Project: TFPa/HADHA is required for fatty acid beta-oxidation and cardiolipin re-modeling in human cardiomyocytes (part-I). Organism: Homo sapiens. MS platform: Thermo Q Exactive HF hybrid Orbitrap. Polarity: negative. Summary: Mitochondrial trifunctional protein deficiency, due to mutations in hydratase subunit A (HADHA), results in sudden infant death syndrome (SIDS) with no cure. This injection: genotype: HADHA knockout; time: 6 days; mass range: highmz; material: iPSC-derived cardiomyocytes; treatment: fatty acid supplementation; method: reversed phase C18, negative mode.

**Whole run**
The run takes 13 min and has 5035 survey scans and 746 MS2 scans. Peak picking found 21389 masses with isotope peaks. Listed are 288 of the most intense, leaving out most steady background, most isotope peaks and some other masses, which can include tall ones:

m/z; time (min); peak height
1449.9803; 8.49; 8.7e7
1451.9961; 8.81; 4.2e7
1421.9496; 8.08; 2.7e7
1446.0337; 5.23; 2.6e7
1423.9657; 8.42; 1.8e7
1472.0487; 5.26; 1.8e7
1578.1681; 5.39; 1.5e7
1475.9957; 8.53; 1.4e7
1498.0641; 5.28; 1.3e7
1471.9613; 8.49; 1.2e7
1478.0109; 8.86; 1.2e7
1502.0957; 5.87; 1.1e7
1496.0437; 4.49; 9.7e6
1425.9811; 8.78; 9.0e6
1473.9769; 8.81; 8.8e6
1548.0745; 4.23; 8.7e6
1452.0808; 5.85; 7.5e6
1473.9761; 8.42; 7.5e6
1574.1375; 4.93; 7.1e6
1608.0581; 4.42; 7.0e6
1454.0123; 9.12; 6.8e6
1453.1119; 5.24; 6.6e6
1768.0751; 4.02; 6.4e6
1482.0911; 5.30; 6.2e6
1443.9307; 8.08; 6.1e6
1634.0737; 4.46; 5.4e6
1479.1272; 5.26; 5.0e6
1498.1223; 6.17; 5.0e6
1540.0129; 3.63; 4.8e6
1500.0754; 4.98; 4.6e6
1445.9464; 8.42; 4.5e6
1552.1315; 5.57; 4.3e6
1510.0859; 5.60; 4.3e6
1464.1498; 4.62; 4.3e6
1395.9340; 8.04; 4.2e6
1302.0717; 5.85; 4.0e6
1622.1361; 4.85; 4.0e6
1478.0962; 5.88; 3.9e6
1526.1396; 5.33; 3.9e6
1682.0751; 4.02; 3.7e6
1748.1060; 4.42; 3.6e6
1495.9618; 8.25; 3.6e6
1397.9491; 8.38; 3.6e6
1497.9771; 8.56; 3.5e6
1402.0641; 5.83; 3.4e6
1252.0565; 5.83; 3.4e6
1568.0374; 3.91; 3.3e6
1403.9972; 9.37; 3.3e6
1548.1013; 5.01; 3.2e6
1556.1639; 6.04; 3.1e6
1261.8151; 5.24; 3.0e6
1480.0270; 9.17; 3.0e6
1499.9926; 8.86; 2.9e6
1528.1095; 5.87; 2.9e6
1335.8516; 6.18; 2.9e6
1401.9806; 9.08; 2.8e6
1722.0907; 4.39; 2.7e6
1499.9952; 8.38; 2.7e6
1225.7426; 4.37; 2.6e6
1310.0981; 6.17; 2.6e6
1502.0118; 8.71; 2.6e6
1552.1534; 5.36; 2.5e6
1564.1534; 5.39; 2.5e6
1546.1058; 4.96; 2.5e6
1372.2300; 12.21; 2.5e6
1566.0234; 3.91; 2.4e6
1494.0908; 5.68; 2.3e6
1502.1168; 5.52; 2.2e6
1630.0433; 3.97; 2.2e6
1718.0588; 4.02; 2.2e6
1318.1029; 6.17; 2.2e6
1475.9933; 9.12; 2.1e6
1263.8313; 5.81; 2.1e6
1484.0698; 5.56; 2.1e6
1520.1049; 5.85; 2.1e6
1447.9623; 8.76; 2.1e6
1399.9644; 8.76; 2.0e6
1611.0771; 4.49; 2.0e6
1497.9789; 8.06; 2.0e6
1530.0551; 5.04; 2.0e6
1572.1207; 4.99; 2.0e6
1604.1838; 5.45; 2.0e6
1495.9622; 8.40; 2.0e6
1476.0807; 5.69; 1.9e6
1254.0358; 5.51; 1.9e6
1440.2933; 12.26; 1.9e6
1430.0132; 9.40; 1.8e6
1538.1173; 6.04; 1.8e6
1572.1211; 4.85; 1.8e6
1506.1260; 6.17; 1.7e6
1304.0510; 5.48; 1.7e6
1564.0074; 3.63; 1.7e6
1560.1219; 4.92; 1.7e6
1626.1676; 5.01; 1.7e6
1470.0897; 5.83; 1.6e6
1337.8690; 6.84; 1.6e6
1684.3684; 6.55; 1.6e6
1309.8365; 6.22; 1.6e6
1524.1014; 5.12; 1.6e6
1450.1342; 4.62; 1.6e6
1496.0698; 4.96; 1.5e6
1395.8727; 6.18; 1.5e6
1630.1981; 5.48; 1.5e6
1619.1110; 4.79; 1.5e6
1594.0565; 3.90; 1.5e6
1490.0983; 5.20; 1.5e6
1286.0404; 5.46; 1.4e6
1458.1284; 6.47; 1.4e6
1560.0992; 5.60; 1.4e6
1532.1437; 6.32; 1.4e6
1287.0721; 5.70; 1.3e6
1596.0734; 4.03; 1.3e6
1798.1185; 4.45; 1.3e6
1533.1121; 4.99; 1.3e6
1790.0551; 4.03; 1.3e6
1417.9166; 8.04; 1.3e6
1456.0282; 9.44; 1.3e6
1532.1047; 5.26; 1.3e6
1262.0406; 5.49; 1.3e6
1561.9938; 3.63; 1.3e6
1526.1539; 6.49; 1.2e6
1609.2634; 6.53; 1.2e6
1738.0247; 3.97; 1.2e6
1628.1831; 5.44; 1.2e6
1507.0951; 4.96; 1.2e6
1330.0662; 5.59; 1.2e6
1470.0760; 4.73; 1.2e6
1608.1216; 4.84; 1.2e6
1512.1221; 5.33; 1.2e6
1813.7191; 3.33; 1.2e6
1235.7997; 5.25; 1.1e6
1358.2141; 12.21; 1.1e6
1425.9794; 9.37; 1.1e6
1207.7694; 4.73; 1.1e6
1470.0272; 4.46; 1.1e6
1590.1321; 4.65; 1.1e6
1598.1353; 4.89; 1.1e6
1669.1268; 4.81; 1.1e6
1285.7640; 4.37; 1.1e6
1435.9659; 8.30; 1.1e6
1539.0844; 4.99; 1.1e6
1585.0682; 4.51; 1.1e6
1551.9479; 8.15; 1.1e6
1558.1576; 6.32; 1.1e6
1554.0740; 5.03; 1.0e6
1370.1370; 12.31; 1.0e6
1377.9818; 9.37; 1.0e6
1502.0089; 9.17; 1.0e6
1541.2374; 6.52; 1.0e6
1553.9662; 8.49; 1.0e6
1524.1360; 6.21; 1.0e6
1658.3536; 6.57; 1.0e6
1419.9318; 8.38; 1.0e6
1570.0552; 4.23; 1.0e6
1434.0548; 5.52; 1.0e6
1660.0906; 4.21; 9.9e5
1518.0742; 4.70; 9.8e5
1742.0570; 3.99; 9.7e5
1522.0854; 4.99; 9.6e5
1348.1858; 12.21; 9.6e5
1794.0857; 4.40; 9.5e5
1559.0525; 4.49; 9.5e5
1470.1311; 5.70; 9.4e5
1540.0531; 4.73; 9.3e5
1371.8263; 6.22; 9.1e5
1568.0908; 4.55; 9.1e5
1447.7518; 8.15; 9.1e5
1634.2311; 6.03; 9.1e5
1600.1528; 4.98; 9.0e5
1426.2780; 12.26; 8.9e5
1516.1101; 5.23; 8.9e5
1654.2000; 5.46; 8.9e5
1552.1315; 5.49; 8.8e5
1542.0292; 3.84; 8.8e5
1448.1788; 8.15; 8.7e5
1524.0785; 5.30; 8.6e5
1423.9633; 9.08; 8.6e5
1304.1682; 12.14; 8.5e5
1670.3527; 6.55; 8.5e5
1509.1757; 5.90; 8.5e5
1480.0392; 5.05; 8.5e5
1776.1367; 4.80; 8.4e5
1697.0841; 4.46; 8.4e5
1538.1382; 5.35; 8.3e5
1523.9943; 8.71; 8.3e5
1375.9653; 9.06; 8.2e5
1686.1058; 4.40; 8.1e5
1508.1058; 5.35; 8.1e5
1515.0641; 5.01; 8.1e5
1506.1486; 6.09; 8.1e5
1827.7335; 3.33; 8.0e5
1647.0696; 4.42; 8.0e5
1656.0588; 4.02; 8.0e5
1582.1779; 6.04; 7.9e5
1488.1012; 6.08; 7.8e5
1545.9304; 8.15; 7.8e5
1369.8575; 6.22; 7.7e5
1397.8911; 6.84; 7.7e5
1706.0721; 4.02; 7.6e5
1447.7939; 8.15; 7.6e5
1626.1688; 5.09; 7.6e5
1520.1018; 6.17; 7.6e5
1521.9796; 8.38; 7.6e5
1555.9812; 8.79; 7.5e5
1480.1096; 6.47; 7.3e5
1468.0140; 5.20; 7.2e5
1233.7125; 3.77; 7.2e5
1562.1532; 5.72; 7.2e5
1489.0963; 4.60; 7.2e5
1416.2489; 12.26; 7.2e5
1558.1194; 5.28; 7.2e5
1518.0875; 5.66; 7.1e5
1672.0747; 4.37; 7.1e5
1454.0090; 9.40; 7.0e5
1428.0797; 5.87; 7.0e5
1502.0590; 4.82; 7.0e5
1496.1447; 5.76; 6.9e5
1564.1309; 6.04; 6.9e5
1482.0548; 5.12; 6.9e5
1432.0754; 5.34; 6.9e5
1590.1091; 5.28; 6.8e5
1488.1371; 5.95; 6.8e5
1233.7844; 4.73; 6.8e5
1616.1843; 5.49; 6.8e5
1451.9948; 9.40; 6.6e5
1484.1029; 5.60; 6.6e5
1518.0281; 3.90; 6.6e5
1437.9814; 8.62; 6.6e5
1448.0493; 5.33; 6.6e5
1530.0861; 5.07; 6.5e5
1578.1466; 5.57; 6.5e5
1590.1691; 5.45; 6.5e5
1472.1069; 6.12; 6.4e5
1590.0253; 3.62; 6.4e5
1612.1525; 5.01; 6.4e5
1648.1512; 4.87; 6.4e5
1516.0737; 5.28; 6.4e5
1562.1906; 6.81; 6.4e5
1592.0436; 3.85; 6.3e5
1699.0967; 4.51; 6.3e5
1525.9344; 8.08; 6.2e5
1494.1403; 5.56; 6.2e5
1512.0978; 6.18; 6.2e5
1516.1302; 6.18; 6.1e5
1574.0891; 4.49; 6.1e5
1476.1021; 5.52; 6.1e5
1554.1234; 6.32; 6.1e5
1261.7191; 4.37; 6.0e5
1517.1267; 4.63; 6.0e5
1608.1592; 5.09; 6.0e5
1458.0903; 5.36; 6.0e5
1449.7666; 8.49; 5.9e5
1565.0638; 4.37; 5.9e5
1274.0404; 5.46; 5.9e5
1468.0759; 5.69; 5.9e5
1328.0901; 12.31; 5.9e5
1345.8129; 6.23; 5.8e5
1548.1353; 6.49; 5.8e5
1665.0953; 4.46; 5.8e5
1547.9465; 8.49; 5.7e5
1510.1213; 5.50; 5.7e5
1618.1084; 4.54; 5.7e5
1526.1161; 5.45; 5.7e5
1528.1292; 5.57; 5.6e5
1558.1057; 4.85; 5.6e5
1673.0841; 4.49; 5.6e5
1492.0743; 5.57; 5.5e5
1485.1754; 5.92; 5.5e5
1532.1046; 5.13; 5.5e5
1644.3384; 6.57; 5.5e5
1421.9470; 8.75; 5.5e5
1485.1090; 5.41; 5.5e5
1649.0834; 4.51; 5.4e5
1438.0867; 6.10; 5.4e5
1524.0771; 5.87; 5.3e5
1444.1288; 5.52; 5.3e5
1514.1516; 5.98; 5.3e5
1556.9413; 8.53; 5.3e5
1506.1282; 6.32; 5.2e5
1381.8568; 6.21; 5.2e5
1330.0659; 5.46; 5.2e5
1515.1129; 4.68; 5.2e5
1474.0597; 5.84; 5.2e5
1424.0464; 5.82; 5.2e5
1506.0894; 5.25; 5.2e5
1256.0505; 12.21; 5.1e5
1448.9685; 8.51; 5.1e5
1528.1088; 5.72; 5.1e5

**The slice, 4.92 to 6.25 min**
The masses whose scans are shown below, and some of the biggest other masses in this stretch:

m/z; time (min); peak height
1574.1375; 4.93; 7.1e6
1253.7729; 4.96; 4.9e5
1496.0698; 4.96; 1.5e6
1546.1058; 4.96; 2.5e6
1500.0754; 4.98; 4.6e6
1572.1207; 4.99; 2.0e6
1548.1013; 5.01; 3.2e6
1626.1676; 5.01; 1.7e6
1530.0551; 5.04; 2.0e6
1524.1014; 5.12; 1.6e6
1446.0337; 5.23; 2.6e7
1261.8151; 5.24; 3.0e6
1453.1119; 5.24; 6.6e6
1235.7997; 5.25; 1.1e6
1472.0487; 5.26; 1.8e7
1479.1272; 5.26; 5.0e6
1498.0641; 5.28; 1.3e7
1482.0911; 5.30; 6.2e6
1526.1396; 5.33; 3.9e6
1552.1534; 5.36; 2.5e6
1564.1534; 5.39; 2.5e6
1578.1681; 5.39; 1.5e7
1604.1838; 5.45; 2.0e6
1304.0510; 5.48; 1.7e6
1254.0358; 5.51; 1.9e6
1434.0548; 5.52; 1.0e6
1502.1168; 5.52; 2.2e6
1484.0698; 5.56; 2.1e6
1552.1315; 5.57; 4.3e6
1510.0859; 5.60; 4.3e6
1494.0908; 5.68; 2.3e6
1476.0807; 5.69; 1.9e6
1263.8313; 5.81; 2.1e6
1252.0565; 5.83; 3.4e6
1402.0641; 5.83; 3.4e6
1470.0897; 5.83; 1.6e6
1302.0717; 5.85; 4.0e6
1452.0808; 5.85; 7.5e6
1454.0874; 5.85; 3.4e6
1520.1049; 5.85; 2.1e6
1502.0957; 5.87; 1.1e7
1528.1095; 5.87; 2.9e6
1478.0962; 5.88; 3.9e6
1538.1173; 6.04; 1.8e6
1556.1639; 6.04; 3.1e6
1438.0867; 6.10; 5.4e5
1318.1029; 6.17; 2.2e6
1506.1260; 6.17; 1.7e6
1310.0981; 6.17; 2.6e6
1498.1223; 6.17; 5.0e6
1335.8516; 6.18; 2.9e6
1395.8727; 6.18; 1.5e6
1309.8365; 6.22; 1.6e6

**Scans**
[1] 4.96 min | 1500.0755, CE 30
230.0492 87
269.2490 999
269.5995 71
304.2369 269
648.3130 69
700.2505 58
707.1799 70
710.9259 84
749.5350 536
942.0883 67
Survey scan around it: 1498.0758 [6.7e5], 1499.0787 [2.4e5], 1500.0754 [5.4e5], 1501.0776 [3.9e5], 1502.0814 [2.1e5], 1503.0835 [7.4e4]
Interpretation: Ion formula C80H157O20P2-; adduct and structure open. Class: Glycerophospholipids. This ion alone may not settle the call.
Fragment ions: 269.2490 C17H33O2-

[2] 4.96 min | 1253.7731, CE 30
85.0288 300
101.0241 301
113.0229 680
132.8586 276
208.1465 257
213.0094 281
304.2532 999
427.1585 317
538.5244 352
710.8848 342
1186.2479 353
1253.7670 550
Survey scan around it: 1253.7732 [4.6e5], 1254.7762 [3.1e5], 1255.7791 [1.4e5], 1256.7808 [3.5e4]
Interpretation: Best ion formula, uncertain: C62H113N2O23-.

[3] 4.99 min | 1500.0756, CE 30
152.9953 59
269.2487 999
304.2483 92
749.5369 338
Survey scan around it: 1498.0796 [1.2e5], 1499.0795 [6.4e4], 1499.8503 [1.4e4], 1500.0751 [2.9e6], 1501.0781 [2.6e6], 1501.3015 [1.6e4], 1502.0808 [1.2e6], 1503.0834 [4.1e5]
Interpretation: Best ion formula, uncertain: C80H157O20P2-.
Fragment ions: 269.2487 C17H33O2-; 152.9953 C3H6O5P-

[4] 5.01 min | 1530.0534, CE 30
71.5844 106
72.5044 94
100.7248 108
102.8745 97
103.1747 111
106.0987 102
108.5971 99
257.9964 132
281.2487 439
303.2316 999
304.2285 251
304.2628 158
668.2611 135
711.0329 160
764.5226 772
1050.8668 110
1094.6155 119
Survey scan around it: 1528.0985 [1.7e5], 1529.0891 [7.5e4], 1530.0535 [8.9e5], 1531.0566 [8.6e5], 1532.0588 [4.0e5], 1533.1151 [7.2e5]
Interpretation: Ion formula C86H151N2O16P2-; adduct and structure open. Class: Glycerophospholipids. This ion alone may not settle the call.
Fragment ions: 1094.6155 C57H94NO15P2-; 304.2285 C19H30NO2-; 303.2316 C20H31O2-

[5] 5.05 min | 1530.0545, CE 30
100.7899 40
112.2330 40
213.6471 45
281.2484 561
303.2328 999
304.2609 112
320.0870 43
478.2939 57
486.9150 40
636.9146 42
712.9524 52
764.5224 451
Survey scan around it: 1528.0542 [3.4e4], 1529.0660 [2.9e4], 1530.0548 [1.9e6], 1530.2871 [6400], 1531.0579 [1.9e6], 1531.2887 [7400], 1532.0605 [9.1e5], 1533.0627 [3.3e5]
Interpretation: Ion formula C86H151N2O16P2-; adduct and structure open. Class: Glycerophospholipids. This ion alone may not settle the call.
Fragment ions: 303.2328 C20H31O2-

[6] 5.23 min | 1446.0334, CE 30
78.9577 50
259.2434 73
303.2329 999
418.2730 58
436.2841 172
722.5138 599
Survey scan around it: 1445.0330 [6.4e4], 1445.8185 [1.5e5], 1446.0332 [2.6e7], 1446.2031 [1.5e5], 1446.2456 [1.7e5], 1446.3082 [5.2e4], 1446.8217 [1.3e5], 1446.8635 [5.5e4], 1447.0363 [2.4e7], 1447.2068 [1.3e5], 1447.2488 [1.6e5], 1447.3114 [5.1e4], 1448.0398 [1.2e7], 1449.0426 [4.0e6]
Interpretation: Best ion formula, uncertain: C82H147N2O14P2-. Class: Glycerophospholipids. This ion alone may not settle the call.
Fragment ions: 418.2730 C21H41NO5P-; 303.2329 C20H31O2-; 259.2434 C19H31-

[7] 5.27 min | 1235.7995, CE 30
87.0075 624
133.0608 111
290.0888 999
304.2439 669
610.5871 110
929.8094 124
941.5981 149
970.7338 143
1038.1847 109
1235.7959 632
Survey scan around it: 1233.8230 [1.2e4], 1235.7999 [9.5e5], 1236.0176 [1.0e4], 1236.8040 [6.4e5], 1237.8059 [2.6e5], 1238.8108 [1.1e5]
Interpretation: Best ion formula, uncertain: C63H115N2O21-. A better scan would help confirm this.

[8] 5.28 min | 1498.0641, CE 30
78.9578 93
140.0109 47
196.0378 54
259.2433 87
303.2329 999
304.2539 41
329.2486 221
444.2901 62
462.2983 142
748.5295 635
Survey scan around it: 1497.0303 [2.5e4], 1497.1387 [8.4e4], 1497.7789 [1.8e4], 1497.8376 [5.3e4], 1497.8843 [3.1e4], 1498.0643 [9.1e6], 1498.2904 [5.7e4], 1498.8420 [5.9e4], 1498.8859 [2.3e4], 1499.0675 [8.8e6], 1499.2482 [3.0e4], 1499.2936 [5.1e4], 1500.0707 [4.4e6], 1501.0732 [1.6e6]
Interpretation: Best ion formula, uncertain: C86H151N2O14P2-. This ion alone may not settle the call.
Fragment ions: 462.2983 C23H45NO6P-; 303.2329 C20H31O2-; 259.2433 C19H31-; 196.0378 C5H11NO5P-; 140.0109 C2H7NO4P-

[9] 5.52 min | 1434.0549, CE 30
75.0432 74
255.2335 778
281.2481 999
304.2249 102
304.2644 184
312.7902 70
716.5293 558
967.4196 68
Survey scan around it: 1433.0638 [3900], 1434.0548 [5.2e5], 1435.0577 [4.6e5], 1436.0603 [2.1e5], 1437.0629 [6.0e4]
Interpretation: Probably PE 34:1, C39H76NO8P, as [2M-H]-. This ion alone may not settle the call.
Fragment ions: 304.2644 C20H34NO-; 255.2335 C16H31O2-

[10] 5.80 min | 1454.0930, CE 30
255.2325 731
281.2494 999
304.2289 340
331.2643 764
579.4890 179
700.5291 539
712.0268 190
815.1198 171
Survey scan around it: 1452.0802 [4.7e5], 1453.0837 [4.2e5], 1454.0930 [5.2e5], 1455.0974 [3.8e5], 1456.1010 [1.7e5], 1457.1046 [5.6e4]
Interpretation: Probably PE O-36:3, C41H78NO7P, as [2M-H]-. This ion alone may not settle the call.
Fragment ions: 331.2643 C22H35O2-; 304.2289 C19H30NO2-; 255.2325 C16H31O2-

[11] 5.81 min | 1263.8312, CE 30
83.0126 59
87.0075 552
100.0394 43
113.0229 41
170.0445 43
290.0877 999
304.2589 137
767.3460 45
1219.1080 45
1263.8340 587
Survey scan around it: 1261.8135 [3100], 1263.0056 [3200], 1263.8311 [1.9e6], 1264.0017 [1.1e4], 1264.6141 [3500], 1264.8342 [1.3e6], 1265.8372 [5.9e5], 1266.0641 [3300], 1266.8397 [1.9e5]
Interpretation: Ion C65H119N2O21-, likely [M-H]- of C65H120N2O21; structure open. Class: Sphingolipids. A better scan would help confirm this.
Structure candidates for C65H120N2O21 [M-H]-, most likely first: GM3 d18:1/24:0, CCCCCCCCCCCCCC=CC(O)C(COC1OC(CO)C(OC2OC(CO)C(O)C(OC3(C(=O)O)CC(O)C(NC(C)=O)C(C(O)C(O)CO)O3)C2O)C(O)C1O)NC(=O)CCCCCCCCCCCCCCCCCCCCCCC: 0.10; GM3 d20:1/22:0, CCCCCCCCCCCCCCCC=CC(O)C(COC1OC(CO)C(OC2OC(CO)C(O)C(OC3(C(=O)O)CC(O)C(NC(C)=O)C(C(O)C(O)CO)O3)C2O)C(O)C1O)NC(=O)CCCCCCCCCCCCCCCCCCCCC: 0.08; something else: 0.82
Fragment ions: 1263.8340 C65H119N2O21- precursor; 767.3460 C33H55N2O18-; 290.0877 C11H16NO8-; 100.0394 C4H6NO2-

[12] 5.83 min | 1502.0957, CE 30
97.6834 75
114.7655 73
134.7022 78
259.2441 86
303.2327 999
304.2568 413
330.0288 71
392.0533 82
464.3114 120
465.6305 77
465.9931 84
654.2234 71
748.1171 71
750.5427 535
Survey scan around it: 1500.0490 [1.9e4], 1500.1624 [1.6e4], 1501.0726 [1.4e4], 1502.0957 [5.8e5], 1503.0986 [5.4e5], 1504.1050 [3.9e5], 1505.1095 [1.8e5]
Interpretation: Ion formula C86H155N2O14P2-; adduct and structure open. Class: Glycerophospholipids. This ion alone may not settle the call.
Fragment ions: 330.0288 C12H14NO6P2-; 303.2327 C20H31O2-; 259.2441 C19H31-

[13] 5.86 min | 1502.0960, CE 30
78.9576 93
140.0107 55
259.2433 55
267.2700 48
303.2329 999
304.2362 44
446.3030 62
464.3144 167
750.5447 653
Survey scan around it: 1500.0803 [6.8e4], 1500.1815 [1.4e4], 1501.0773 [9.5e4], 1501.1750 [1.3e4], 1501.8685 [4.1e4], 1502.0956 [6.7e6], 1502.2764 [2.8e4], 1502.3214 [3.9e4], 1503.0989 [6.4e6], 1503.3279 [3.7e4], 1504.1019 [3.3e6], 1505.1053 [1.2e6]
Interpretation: Ion formula C86H155N2O14P2-; adduct and structure open. Class: Glycerophospholipids. This ion alone may not settle the call.
Fragment ions: 464.3144 C23H47NO6P-; 446.3030 C23H45NO5P-; 303.2329 C20H31O2-; 267.2700 C18H35O-; 259.2433 C19H31-

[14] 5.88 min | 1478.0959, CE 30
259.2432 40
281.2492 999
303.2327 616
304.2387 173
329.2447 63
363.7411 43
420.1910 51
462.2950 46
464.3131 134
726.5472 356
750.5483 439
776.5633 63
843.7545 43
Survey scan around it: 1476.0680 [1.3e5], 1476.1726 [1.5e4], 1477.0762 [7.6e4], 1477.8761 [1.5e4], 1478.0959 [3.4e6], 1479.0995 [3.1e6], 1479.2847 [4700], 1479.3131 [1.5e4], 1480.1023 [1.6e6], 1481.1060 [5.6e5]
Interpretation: Best ion formula, uncertain: C84H155N2O14P2-.
Fragment ions: 464.3131 C23H47NO6P-; 420.1910 C15H36NO8P2-; 329.2447 C17H33N2O4-; 303.2327 C20H31O2-; 259.2432 C19H31-

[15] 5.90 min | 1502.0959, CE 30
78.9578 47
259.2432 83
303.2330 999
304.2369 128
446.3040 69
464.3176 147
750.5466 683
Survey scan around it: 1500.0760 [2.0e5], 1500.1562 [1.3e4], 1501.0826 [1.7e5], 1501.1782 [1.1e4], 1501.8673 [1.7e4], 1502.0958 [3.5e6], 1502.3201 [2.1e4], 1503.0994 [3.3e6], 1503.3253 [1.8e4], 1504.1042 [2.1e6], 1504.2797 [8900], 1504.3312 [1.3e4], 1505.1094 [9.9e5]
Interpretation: Probably PE O-38:5, C43H78NO7P, as [2M-H]-. This ion alone may not settle the call.
Fragment ions: 464.3176 C30H42NO3-; 446.3040 C23H45NO5P-; 303.2330 C20H31O2-; 259.2432 C19H31-

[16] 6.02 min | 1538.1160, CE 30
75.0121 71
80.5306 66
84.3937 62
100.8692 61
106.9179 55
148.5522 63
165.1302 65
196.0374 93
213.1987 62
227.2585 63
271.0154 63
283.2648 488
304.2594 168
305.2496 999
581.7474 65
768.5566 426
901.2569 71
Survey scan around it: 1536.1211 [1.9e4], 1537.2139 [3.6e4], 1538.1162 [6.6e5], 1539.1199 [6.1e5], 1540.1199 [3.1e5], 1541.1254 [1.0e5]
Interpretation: Probably PE 38:3, C43H80NO8P, as [2M-H]-. This ion alone may not settle the call.
Fragment ions: 305.2496 C20H33O2-; 283.2648 C18H35O2-; 196.0374 C5H11NO5P-

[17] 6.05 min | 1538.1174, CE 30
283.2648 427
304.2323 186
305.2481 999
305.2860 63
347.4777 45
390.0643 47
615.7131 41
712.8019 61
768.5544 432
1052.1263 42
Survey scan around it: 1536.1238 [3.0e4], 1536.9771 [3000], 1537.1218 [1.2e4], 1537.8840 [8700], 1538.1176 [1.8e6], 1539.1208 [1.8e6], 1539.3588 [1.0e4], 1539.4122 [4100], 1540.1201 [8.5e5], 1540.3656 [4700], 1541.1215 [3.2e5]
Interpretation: Ion formula C86H159N2O16P2-; adduct and structure open. Class: Glycerophospholipids. This ion alone may not settle the call.
Fragment ions: 305.2860 C21H37O-; 305.2481 C20H33O2-; 283.2648 C18H35O2-

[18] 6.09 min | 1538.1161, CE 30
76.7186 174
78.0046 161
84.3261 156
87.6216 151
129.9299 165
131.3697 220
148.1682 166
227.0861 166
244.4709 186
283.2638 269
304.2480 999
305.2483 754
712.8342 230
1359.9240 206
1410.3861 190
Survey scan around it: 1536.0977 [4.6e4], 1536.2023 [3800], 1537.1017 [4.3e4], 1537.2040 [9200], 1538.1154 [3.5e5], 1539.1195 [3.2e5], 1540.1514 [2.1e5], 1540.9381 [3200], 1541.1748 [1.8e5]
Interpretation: Probably PE 38:3, C43H80NO8P, as [2M-H]-. This ion alone may not settle the call.
Fragment ions: 305.2483 C20H33O2-; 304.2480 C16H34NO4-; 283.2638 C18H35O2-; 227.0861 C18H11-

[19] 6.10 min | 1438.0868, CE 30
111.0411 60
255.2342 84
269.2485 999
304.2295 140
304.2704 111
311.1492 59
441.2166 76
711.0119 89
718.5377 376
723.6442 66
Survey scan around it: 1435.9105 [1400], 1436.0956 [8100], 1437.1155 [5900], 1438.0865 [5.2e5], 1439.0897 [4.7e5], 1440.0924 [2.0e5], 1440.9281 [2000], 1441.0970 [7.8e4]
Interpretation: Probably PE 34:0, C39H78NO8P, as [2M-H]-. This ion alone may not settle the call.
Fragment ions: 311.1492 C16H23O6-; 304.2295 C19H30NO2-; 269.2485 C17H33O2-

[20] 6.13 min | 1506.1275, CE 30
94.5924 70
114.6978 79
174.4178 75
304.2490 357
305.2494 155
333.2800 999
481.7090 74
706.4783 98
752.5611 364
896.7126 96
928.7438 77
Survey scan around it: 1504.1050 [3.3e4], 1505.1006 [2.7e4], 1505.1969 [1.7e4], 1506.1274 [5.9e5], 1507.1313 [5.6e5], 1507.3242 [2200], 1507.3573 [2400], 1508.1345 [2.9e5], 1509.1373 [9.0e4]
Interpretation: Best ion formula, uncertain: C86H159N2O14P2-. Class: Glycerophospholipids. This ion alone may not settle the call.
Fragment ions: 333.2800 C22H37O2-; 304.2490 C16H34NO4-

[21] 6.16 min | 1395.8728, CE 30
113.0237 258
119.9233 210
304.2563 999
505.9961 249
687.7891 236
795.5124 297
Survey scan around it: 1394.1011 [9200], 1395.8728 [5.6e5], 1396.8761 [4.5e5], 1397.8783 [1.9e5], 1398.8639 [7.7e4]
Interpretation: Best ion formula, uncertain: C70H127N2O25-. This ion alone may not settle the call. Some main peaks are unassigned, so the spectrum may be mixed.

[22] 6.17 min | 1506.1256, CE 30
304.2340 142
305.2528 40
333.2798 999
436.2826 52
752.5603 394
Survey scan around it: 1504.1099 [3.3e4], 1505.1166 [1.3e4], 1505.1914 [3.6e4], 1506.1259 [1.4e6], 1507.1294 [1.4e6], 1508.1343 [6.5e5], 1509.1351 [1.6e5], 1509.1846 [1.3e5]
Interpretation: Ion formula C86H159N2O14P2-; adduct and structure open. Class: Glycerophospholipids. This ion alone may not settle the call.
Fragment ions: 436.2826 C21H43NO6P-; 333.2798 C22H37O2-

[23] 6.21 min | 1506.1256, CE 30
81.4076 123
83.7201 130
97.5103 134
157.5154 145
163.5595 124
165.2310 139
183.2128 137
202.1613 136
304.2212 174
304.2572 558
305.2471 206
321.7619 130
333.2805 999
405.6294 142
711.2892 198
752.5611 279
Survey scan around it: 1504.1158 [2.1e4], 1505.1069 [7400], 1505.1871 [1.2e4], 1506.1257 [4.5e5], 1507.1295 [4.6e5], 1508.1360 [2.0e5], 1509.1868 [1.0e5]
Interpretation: Ion formula C86H159N2O14P2-; adduct and structure open. This ion alone may not settle the call. Some main peaks are unassigned, so the spectrum may be mixed.

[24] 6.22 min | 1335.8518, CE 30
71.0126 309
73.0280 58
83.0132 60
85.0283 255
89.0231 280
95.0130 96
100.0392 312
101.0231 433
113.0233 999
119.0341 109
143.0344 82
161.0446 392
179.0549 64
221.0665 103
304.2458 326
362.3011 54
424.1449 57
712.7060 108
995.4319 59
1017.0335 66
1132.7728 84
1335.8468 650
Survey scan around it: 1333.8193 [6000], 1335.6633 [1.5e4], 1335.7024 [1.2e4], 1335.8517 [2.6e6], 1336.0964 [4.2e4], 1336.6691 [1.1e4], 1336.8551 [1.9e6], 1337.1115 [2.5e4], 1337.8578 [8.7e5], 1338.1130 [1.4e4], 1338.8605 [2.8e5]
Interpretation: Ion C68H123N2O23-, likely [M-H]- of C68H124N2O23; structure open.

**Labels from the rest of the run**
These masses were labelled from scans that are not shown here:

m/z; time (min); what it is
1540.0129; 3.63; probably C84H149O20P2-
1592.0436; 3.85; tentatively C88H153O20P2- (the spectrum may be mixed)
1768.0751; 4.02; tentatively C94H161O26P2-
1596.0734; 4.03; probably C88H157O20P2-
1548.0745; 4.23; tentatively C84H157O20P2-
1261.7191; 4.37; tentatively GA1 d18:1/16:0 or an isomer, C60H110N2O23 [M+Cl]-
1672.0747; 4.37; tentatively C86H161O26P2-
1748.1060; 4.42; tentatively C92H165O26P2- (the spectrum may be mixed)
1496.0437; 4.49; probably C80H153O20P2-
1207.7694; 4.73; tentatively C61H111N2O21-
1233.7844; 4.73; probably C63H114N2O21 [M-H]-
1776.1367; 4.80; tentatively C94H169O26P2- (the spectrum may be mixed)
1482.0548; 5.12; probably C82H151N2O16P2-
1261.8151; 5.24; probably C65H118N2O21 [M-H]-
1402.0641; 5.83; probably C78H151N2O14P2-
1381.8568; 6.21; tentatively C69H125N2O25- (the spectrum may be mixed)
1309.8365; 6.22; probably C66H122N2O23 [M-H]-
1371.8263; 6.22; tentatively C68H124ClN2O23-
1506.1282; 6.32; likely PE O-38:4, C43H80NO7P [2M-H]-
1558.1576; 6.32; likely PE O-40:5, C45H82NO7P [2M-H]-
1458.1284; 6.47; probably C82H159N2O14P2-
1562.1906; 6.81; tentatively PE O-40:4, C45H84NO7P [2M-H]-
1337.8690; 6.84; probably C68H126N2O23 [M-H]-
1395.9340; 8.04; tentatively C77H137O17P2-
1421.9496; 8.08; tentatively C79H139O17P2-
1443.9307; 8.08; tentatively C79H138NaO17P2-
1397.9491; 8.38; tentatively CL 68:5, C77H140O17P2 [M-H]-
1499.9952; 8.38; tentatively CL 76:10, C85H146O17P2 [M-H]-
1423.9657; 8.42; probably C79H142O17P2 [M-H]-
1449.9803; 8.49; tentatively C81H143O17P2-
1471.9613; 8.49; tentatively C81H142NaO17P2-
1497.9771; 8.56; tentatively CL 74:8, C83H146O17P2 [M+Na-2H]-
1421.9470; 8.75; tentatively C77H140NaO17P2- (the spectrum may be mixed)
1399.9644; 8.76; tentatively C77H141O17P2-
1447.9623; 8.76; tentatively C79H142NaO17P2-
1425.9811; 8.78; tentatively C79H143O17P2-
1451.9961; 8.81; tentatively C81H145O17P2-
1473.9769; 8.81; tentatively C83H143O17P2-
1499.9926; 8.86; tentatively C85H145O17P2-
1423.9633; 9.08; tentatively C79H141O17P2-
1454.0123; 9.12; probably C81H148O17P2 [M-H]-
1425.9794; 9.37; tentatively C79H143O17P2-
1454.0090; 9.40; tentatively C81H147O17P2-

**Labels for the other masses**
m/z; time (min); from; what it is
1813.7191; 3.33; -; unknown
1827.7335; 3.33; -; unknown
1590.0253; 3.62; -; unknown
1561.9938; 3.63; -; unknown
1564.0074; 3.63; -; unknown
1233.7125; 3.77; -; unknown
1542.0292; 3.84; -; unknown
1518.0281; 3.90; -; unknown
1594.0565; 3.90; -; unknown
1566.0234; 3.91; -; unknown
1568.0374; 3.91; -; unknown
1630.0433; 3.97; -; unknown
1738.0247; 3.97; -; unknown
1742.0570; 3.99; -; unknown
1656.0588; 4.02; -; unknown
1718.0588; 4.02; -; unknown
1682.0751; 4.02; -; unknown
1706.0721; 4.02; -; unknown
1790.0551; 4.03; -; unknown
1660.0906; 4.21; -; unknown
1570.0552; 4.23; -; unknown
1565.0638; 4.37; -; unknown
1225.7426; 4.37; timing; probably [M-H]- of the molecule that gives 1261.7191 (tentatively GA1 d18:1/16:0 or an isomer)
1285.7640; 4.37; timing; probably [M+CH3COO]- of the molecule that gives 1261.7191 (tentatively GA1 d18:1/16:0 or an isomer)
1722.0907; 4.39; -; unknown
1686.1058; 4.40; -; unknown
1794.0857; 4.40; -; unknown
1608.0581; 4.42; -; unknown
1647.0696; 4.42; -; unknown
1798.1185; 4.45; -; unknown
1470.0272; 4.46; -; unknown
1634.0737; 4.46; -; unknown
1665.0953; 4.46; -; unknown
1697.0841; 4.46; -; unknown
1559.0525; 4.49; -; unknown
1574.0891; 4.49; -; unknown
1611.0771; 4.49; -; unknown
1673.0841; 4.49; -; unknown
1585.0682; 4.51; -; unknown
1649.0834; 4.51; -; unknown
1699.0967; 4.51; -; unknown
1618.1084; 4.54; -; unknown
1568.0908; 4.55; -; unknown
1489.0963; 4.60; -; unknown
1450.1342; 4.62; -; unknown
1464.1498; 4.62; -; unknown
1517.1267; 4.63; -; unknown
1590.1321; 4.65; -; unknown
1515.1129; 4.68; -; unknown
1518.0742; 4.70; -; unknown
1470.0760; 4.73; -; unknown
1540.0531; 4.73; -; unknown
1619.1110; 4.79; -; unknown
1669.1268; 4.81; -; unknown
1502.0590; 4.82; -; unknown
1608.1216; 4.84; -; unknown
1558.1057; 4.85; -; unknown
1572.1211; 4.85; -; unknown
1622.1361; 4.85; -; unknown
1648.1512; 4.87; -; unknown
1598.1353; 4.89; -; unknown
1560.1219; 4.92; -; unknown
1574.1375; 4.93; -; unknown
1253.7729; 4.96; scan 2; tentatively C62H113N2O23-
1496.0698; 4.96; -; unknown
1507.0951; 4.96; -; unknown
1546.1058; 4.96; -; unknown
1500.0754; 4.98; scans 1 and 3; probably C80H157O20P2-
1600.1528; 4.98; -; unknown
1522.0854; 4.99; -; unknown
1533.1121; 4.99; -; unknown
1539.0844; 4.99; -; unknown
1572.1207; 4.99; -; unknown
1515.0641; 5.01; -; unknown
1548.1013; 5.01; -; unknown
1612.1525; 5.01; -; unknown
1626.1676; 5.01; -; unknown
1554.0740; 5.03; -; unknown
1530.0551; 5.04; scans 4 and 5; probably C86H151N2O16P2-
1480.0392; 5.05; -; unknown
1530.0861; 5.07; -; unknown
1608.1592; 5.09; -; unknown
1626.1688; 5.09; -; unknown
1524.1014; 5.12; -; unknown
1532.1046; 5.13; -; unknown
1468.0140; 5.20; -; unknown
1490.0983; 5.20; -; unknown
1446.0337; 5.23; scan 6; tentatively C82H147N2O14P2-
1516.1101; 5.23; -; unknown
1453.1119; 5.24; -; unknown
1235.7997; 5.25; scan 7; tentatively C63H115N2O21-
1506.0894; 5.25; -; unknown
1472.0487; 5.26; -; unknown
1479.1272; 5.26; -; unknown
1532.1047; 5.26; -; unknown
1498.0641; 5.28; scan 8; tentatively C86H151N2O14P2-
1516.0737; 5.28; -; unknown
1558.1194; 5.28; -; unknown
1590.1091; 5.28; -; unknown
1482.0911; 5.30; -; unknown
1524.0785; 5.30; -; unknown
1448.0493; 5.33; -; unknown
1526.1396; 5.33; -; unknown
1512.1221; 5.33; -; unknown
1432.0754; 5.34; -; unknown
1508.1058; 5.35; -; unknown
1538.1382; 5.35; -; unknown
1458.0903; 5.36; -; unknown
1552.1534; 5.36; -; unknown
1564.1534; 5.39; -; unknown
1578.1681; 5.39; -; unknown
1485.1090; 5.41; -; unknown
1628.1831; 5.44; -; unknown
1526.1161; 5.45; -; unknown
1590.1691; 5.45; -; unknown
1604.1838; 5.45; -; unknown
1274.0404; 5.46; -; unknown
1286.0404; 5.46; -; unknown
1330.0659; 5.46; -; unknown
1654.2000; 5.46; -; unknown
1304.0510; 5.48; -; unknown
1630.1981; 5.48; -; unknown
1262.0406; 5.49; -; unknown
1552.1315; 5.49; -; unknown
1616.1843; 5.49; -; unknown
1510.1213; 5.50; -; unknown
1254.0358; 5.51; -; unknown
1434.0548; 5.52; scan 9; likely PE 34:1, C39H76NO8P [2M-H]-
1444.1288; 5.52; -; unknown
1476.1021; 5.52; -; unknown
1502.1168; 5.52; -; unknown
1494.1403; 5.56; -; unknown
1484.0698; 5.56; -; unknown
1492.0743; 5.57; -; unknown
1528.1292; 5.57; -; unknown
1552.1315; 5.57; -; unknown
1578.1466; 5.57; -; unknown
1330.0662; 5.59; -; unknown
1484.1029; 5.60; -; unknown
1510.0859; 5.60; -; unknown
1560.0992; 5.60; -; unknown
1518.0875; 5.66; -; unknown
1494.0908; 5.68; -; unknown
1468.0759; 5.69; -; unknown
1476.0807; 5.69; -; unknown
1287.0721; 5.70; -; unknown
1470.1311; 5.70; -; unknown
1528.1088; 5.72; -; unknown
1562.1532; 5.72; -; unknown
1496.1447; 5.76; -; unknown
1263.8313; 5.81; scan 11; probably C65H120N2O21 [M-H]-
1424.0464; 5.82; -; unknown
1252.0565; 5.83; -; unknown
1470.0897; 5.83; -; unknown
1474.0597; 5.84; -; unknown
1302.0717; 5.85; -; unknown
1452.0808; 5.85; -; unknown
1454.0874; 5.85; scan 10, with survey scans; probably an isotope peak of 1452.0808, and not the ion that its scan alone suggests
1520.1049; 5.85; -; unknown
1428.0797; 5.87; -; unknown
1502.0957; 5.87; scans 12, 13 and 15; likely PE O-38:5, C43H78NO7P [2M-H]-
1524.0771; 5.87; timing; probably [2M+Na-2H]- of the molecule that gives 1502.0957 (likely PE O-38:5)
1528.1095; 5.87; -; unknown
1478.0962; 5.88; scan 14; tentatively C84H155N2O14P2-
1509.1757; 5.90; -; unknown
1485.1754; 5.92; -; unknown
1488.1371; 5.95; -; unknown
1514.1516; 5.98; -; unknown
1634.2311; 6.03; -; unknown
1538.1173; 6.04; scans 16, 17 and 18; likely PE 38:3, C43H80NO8P [2M-H]-
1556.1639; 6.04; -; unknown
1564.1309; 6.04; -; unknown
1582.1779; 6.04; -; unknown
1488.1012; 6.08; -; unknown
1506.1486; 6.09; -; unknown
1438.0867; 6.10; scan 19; likely PE 34:0, C39H78NO8P [2M-H]-
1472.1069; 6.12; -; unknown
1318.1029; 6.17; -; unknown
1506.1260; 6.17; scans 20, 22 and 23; tentatively C86H159N2O14P2-
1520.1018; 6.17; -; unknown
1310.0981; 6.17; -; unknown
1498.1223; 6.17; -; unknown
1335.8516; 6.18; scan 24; probably C68H124N2O23 [M-H]-
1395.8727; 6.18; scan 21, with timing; probably [M+CH3COO]- of the molecule that gives 1335.8516 (C68H124N2O23)
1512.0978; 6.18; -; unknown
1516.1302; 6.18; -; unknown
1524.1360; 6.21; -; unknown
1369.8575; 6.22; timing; probably [M+CH3COO]- of the molecule that gives 1309.8365 (C66H122N2O23)
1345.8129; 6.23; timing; probably [M+Cl]- of the molecule that gives 1309.8365 (C66H122N2O23)
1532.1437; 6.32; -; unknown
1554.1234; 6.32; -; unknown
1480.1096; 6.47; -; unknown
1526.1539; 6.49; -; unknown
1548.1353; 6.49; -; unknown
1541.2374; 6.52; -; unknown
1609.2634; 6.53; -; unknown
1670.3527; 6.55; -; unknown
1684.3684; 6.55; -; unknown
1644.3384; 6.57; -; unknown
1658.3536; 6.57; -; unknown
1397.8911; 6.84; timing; probably [M+CH3COO]- of the molecule that gives 1337.8690 (C68H126N2O23)
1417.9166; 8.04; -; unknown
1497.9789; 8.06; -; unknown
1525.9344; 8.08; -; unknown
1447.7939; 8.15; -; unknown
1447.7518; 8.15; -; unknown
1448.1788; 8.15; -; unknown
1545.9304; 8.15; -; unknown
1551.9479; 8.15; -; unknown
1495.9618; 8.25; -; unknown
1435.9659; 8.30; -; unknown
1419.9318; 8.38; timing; probably [M+Na-2H]- of the molecule that gives 1397.9491 (tentatively CL 68:5)
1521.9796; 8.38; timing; probably [M+Na-2H]- of the molecule that gives 1499.9952 (tentatively CL 76:10)
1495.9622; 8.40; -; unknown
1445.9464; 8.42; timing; probably [M+Na-2H]- of the molecule that gives 1423.9657 (C79H142O17P2)
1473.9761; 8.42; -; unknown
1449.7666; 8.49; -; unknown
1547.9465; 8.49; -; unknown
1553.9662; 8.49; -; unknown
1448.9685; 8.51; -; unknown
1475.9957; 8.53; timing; probably [M-H]- of the molecule that gives 1497.9771 (tentatively CL 74:8)
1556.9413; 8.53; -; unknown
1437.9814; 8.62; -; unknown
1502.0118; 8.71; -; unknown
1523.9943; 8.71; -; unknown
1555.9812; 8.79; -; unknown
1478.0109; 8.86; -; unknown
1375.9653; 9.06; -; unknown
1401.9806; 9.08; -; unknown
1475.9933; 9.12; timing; probably [M+Na-2H]- of the molecule that gives 1454.0123 (C81H148O17P2)
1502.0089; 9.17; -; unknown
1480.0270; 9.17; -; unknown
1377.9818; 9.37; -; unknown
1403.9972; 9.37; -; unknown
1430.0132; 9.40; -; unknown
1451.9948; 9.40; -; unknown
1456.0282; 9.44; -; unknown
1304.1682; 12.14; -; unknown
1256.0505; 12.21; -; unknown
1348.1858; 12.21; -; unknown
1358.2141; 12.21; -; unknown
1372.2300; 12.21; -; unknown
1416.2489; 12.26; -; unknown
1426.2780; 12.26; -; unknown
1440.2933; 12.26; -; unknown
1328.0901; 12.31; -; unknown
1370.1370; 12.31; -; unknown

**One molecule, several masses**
- At 4.37 min, 3 masses probably come from one molecule, tentatively GA1 d18:1/16:0 or an isomer (C60H110N2O23): 1261.7191 [M+Cl]-, 1225.7426 [M-H]- and 1285.7640 [M+CH3COO]-.
- At 5.87 min, 2 masses probably come from one molecule, likely PE O-38:5 (C43H78NO7P): 1502.0957 [2M-H]- and 1524.0771 [2M+Na-2H]-.
- At 6.18 min, 2 masses probably come from one molecule, C68H124N2O23: 1335.8516 [M-H]- and 1395.8727 [M+CH3COO]-.
- At 6.22 min, 3 masses probably come from one molecule, C66H122N2O23: 1309.8365 [M-H]-, 1369.8575 [M+CH3COO]- and 1345.8129 [M+Cl]-.
- At 6.84 min, 2 masses probably come from one molecule, C68H126N2O23: 1337.8690 [M-H]- and 1397.8911 [M+CH3COO]-.
- At 8.38 min, 2 masses probably come from one molecule, tentatively CL 68:5 (C77H140O17P2): 1397.9491 [M-H]- and 1419.9318 [M+Na-2H]-.
- At 8.38 min, 2 masses probably come from one molecule, tentatively CL 76:10 (C85H146O17P2): 1499.9952 [M-H]- and 1521.9796 [M+Na-2H]-.
- At 8.42 min, 2 masses probably come from one molecule, C79H142O17P2: 1423.9657 [M-H]- and 1445.9464 [M+Na-2H]-.
- At 8.56 min, 2 masses probably come from one molecule, tentatively CL 74:8 (C83H146O17P2): 1497.9771 [M+Na-2H]- and 1475.9957 [M-H]-.
- At 9.12 min, 2 masses probably come from one molecule, C81H148O17P2: 1454.0123 [M-H]- and 1475.9933 [M+Na-2H]-.